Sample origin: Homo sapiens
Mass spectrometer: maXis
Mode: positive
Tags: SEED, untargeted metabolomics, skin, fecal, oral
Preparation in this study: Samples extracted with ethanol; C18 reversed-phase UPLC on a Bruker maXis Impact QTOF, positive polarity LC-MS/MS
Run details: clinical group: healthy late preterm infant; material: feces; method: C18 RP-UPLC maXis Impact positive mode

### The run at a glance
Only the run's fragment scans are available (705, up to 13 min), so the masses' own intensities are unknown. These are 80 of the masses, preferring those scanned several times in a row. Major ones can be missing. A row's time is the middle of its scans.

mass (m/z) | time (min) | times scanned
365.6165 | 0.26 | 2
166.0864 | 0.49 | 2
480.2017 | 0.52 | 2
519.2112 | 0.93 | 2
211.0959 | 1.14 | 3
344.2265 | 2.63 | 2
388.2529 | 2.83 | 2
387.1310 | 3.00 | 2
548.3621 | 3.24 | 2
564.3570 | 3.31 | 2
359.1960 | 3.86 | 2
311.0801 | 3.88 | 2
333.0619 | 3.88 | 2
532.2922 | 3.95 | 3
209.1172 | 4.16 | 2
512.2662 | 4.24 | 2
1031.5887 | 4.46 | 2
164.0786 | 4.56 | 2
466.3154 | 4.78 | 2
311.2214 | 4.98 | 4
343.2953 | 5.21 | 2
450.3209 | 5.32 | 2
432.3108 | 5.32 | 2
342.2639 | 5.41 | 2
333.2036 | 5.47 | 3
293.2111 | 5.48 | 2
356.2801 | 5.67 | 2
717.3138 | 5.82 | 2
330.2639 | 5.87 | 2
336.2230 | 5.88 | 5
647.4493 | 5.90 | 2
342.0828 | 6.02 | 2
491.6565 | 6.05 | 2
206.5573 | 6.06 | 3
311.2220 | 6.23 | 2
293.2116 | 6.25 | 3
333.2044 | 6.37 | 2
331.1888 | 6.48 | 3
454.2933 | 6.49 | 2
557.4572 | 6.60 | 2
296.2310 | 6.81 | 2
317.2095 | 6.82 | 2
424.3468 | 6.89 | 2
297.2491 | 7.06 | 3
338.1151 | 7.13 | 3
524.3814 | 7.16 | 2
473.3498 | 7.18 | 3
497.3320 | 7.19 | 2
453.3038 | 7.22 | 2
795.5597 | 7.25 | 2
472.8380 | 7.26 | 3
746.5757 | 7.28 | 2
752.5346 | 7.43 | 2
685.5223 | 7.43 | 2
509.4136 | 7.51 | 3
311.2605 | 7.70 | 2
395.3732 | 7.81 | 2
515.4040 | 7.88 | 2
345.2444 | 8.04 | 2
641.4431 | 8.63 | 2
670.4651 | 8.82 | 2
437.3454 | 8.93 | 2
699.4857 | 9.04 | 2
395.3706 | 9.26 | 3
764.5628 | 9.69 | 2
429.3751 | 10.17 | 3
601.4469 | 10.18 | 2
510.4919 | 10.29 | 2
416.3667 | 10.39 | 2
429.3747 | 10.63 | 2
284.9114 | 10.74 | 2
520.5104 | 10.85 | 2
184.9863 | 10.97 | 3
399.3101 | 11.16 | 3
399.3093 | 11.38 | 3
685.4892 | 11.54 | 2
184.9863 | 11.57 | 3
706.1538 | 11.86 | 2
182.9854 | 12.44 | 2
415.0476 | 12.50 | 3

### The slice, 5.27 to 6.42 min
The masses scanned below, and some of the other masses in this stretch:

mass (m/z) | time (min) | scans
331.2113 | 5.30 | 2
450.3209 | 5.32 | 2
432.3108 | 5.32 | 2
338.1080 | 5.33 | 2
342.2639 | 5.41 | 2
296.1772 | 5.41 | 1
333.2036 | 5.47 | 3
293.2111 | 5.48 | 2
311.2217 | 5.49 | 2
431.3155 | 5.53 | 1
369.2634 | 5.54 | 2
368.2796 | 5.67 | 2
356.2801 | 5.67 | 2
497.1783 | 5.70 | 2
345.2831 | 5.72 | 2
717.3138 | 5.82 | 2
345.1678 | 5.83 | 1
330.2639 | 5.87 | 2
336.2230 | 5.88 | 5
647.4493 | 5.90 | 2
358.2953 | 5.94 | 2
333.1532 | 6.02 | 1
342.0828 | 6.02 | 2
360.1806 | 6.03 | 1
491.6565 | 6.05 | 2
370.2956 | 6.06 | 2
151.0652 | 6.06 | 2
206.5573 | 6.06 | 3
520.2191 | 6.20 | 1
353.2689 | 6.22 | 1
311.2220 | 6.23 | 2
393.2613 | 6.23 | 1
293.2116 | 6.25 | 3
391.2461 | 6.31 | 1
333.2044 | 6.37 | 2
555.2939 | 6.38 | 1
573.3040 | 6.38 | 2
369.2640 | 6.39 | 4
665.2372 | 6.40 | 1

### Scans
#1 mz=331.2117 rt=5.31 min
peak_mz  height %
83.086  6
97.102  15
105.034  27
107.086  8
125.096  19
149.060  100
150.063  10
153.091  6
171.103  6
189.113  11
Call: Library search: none. Formula candidates: C17H31O6+, score 0.63. The first would be C17H30O6 as [M+H]+. If C17H31O6+: fragment formulas: 189.113 C9H17O4+, 153.091 C9H13O2+, 149.060 C9H9O2+, 125.096 C8H13O+, 107.086 C8H11+, 105.034 C7H5O+, 97.102 C7H13+, 83.086 C6H11+.

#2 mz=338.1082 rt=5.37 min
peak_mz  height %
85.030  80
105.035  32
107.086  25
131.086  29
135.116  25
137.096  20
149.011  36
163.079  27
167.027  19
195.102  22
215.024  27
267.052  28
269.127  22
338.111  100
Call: Tentative composition C18H18NaO5+. What was isolated is the M+1 isotope of that ion.

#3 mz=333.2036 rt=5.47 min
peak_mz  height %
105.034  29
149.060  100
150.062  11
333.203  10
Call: Tentative composition C20H29O4+. A better scan would help confirm this. Estimated probability 0.66.
Peaks:
105.034 = C7H5O+
149.060 = C9H9O2+ (C11H20O2 lost)
333.203 = C20H29O4+ precursor

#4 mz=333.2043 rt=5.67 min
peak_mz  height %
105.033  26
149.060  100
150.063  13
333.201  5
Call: Tentative composition C20H29O4+. A better scan would help confirm this. Estimated probability 0.76.
Peaks:
105.033 = C7H5O+
149.060 = C9H9O2+ (C11H20O2 lost)

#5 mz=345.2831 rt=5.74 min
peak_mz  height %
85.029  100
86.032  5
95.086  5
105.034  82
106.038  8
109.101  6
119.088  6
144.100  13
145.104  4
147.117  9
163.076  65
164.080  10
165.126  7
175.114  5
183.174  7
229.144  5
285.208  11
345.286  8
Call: Tentative composition C19H38NO4+. What was isolated is the M+1 isotope of that ion. Estimated probability 0.55.

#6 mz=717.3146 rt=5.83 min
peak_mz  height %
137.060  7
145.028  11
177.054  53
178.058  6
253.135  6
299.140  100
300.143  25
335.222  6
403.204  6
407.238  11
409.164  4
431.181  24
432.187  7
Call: Tentatively C=CC1=C(C)C(=Cc2[nH]c(Cc3[nH]c(C=C4NC(=O)C(C)=C4C=C)c(C)c3CCC(=O)O)c(CCC(=O)OC3OCC(O)C(O)C3O)c2C)NC1=O or a related isomer (C38H44N4O10, [M+H]+). Estimated probability 0.51.
Peaks:
137.060 = C8H9O2+
145.028 = C9H5O2+
177.054 = C10H9O3+
253.135 = C16H17N2O+
299.140 = C17H19N2O3+

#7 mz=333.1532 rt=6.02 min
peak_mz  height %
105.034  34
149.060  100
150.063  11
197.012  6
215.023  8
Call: Tentatively Diethylene glycol dibenzoate, O=C(OCCOCCOC(=O)c1ccccc1)c1ccccc1 (C18H18O5, [M+NH4]+). What was isolated is the M+1 isotope of that ion. Estimated probability 0.65.

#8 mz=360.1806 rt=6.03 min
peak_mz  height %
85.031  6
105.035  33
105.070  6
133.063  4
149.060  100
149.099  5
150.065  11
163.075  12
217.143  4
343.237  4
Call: Tentative composition C20H26NO5+. Estimated probability 0.53.
Peaks:
105.035 = C7H5O+
105.070 = C8H9+
149.060 = C9H9O2+
163.075 = C10H11O2+ (C10H15NO3 lost)
217.143 = C11H21O4+ (C9H5NO lost)

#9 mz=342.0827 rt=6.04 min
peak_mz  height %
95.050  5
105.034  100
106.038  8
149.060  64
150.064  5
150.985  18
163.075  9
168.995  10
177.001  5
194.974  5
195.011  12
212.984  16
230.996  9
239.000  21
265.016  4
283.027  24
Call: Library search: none. Formula candidates: C8H22N3NaO6PS+, score 0.10. Low-mass fragments fit 95.050 C6H7O+.

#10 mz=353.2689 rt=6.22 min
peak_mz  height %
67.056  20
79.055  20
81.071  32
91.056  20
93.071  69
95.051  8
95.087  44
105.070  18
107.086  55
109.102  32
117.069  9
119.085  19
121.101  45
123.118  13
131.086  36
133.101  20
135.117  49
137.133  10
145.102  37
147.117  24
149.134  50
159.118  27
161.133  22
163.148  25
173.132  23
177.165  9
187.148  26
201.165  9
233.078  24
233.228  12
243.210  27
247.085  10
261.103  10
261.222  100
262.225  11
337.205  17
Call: Probably MG 18:3, C21H36O4, as [M+H]+. Estimated probability 0.82.
Peaks:
79.055 = C6H7+
81.071 = C6H9+
91.056 = C7H7+
93.071 = C7H9+
95.087 = C7H11+
105.070 = C8H9+
107.086 = C8H11+
109.102 = C8H13+
117.069 = C9H9+
119.085 = C9H11+
121.101 = C9H13+
123.118 = C9H15+
131.086 = C10H11+
133.101 = C10H13+
135.117 = C10H15+
137.133 = C10H17+
145.102 = C11H13+
147.117 = C11H15+
149.134 = C11H17+
159.118 = C12H15+
161.133 = C12H17+ (C9H20O4 lost)
163.148 = C12H19+ (C9H18O4 lost)
173.132 = C13H17+
177.165 = C13H21+ (C8H16O4 lost)
187.148 = C14H19+
233.228 = C17H29+ (C4H8O4 lost)
243.210 = C18H27+
261.222 = C18H29O+ (C3H8O3 lost)

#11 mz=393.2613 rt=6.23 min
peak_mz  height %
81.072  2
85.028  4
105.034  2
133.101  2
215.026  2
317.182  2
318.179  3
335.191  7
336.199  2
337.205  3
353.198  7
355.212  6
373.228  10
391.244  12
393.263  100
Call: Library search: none. Formula: undetermined. Low-mass fragments fit 133.101 C10H13+, 85.028 C4H5O2+.

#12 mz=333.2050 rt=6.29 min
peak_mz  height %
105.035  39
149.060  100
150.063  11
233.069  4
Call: Likely formula C18H30O4 ([M+Na]+, ion C18H30NaO4+). This ion alone may not settle the call. Estimated probability 0.83.
Peaks:
105.035 = C7H5O+
149.060 = C9H9O2+

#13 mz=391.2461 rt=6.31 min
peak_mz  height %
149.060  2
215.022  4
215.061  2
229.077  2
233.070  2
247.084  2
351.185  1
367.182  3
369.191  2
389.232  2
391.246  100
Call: Tentative composition C23H35O5+. A better scan would help confirm this.

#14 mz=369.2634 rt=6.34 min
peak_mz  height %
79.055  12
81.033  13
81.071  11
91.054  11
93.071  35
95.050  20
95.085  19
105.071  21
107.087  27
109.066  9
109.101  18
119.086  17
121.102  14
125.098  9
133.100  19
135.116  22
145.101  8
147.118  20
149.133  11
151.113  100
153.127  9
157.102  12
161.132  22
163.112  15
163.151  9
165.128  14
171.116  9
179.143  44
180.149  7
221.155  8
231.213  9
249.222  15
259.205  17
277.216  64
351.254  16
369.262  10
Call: Probably MG 18:3;O, C21H36O5, as [M+H]+. Estimated probability 0.71.
Peaks:
79.055 = C6H7+
81.033 = C5H5O+
81.071 = C6H9+
91.054 = C7H7+
93.071 = C7H9+
95.050 = C6H7O+
95.085 = C7H11+
105.071 = C8H9+
107.087 = C8H11+
109.066 = C7H9O+
109.101 = C8H13+
119.086 = C9H11+
121.102 = C9H13+
133.100 = C10H13+
135.116 = C10H15+
145.101 = C11H13+
147.118 = C11H15+
149.133 = C11H17+
151.113 = C10H15O+
153.127 = C10H17O+
157.102 = C12H13+
161.132 = C12H17+
163.112 = C11H15O+
165.128 = C11H17O+
171.116 = C13H15+
179.143 = C12H19O+ (C9H18O4 lost)
221.155 = C14H21O2+ (C7H16O3 lost)
249.222 = C17H29O+ (C4H8O4 lost)
259.205 = C18H27O+
277.216 = C18H29O2+ (C3H8O3 lost)
351.254 = C21H35O4+ (H2O lost)
369.262 = C21H37O5+ precursor

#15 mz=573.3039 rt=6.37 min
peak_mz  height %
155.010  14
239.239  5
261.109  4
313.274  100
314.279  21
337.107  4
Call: Probably LPI 16:0, C25H49O12P, as [M+H]+. Estimated probability 0.90.
Peaks:
155.010 = C3H8O5P+
239.239 = C16H31O+
261.109 = C8H22O7P+
313.274 = C19H37O3+

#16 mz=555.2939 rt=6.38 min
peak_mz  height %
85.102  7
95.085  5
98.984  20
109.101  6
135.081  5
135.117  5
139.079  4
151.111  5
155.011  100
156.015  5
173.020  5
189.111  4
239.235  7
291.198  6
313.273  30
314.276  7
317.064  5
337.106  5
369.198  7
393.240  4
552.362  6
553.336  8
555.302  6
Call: Appears at about the same time as scan 15, and together they fit one molecule, C25H49O12P, as [M+H]+ there and [M+H-H2O]+ here. Probably LPI 16:0, C25H49O12P, as [M+H-H2O]+. Estimated probability 0.71.
Peaks:
85.102 = C6H13+
95.085 = C7H11+
98.984 = H4O4P+
109.101 = C8H13+
135.081 = C9H11O+
135.117 = C10H15+
151.111 = C10H15O+
155.011 = C3H8O5P+
173.020 = C3H10O6P+
189.111 = C9H17O4+
239.235 = C16H31O+
291.198 = C18H27O3+
313.273 = C19H37O3+
317.064 = C9H18O10P+
337.106 = C13H22O8P+
393.240 = C19H38O6P+ (C6H10O5 lost)

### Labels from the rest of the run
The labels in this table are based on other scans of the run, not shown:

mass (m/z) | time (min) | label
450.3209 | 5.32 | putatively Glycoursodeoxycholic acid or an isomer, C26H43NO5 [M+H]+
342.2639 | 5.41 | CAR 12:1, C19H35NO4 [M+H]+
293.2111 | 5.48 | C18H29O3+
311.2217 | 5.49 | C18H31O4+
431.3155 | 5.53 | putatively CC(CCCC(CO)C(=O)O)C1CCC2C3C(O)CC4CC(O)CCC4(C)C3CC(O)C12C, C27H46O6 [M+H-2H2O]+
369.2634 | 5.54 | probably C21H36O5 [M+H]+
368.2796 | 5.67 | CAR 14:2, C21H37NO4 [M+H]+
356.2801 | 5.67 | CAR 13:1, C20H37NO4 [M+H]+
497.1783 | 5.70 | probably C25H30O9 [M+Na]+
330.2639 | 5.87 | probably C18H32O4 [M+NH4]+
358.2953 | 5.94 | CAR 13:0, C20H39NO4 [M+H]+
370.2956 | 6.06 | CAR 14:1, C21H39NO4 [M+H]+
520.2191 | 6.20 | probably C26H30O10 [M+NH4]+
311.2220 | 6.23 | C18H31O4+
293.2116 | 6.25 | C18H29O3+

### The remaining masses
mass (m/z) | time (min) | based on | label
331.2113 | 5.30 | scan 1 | unknown
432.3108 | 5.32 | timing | probably [M+H-H2O]+ of the molecule that gives 450.3209 (putatively Glycoursodeoxycholic acid or an isomer)
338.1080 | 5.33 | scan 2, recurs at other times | perhaps an isotope peak of C18H18NaO5+ (perhaps background, or a peak's tail)
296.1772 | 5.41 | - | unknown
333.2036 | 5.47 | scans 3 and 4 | tentatively C20H29O4+
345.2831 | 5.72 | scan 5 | perhaps an isotope peak of C19H38NO4+
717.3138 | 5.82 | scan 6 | tentatively C=CC1=C(C)C(=Cc2[nH]c(Cc3[nH]c(C=C4NC(=O)C(C)=C4C=C)c(C)c3CCC(=O)O)c(CCC(=O)OC3OCC(O)C(O)C3O)c2C)NC1=O or an isomer, C38H44N4O10 [M+H]+
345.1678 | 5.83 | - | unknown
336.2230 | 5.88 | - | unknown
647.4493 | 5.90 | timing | probably [2M+Na]+ of the molecule that gives 330.2639 (C18H32O4)
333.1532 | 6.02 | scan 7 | perhaps an isotope peak of C18H22NO5+
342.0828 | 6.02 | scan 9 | unknown
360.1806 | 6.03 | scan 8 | tentatively C20H26NO5+
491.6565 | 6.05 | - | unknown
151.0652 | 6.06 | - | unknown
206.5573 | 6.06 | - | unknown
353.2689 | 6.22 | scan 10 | likely MG 18:3, C21H36O4 [M+H]+
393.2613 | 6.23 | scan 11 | unknown
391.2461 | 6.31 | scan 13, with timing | tentatively C23H35O5+, though it may just be [M+Na]+ of the molecule that gives 369.2640 (likely MG 18:3;O)
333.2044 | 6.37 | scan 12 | probably C18H30O4 [M+Na]+
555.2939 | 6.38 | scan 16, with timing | probably [M+H-H2O]+ of the molecule that gives 573.3040 (likely LPI 16:0)
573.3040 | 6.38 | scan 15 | likely LPI 16:0, C25H49O12P [M+H]+
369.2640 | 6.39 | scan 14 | likely MG 18:3;O, C21H36O5 [M+H]+
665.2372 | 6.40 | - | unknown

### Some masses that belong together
- At 5.32 min, 2 masses probably come from one molecule, putatively Glycoursodeoxycholic acid or an isomer (C26H43NO5): 450.3209 [M+H]+ and 432.3108 [M+H-H2O]+.
- At 5.87 min, 2 masses probably come from one molecule, C18H32O4: 330.2639 [M+NH4]+ and 647.4493 [2M+Na]+.
- At 6.38 min, 2 masses probably come from one molecule, likely LPI 16:0 (C25H49O12P): 573.3040 [M+H]+ and 555.2939 [M+H-H2O]+.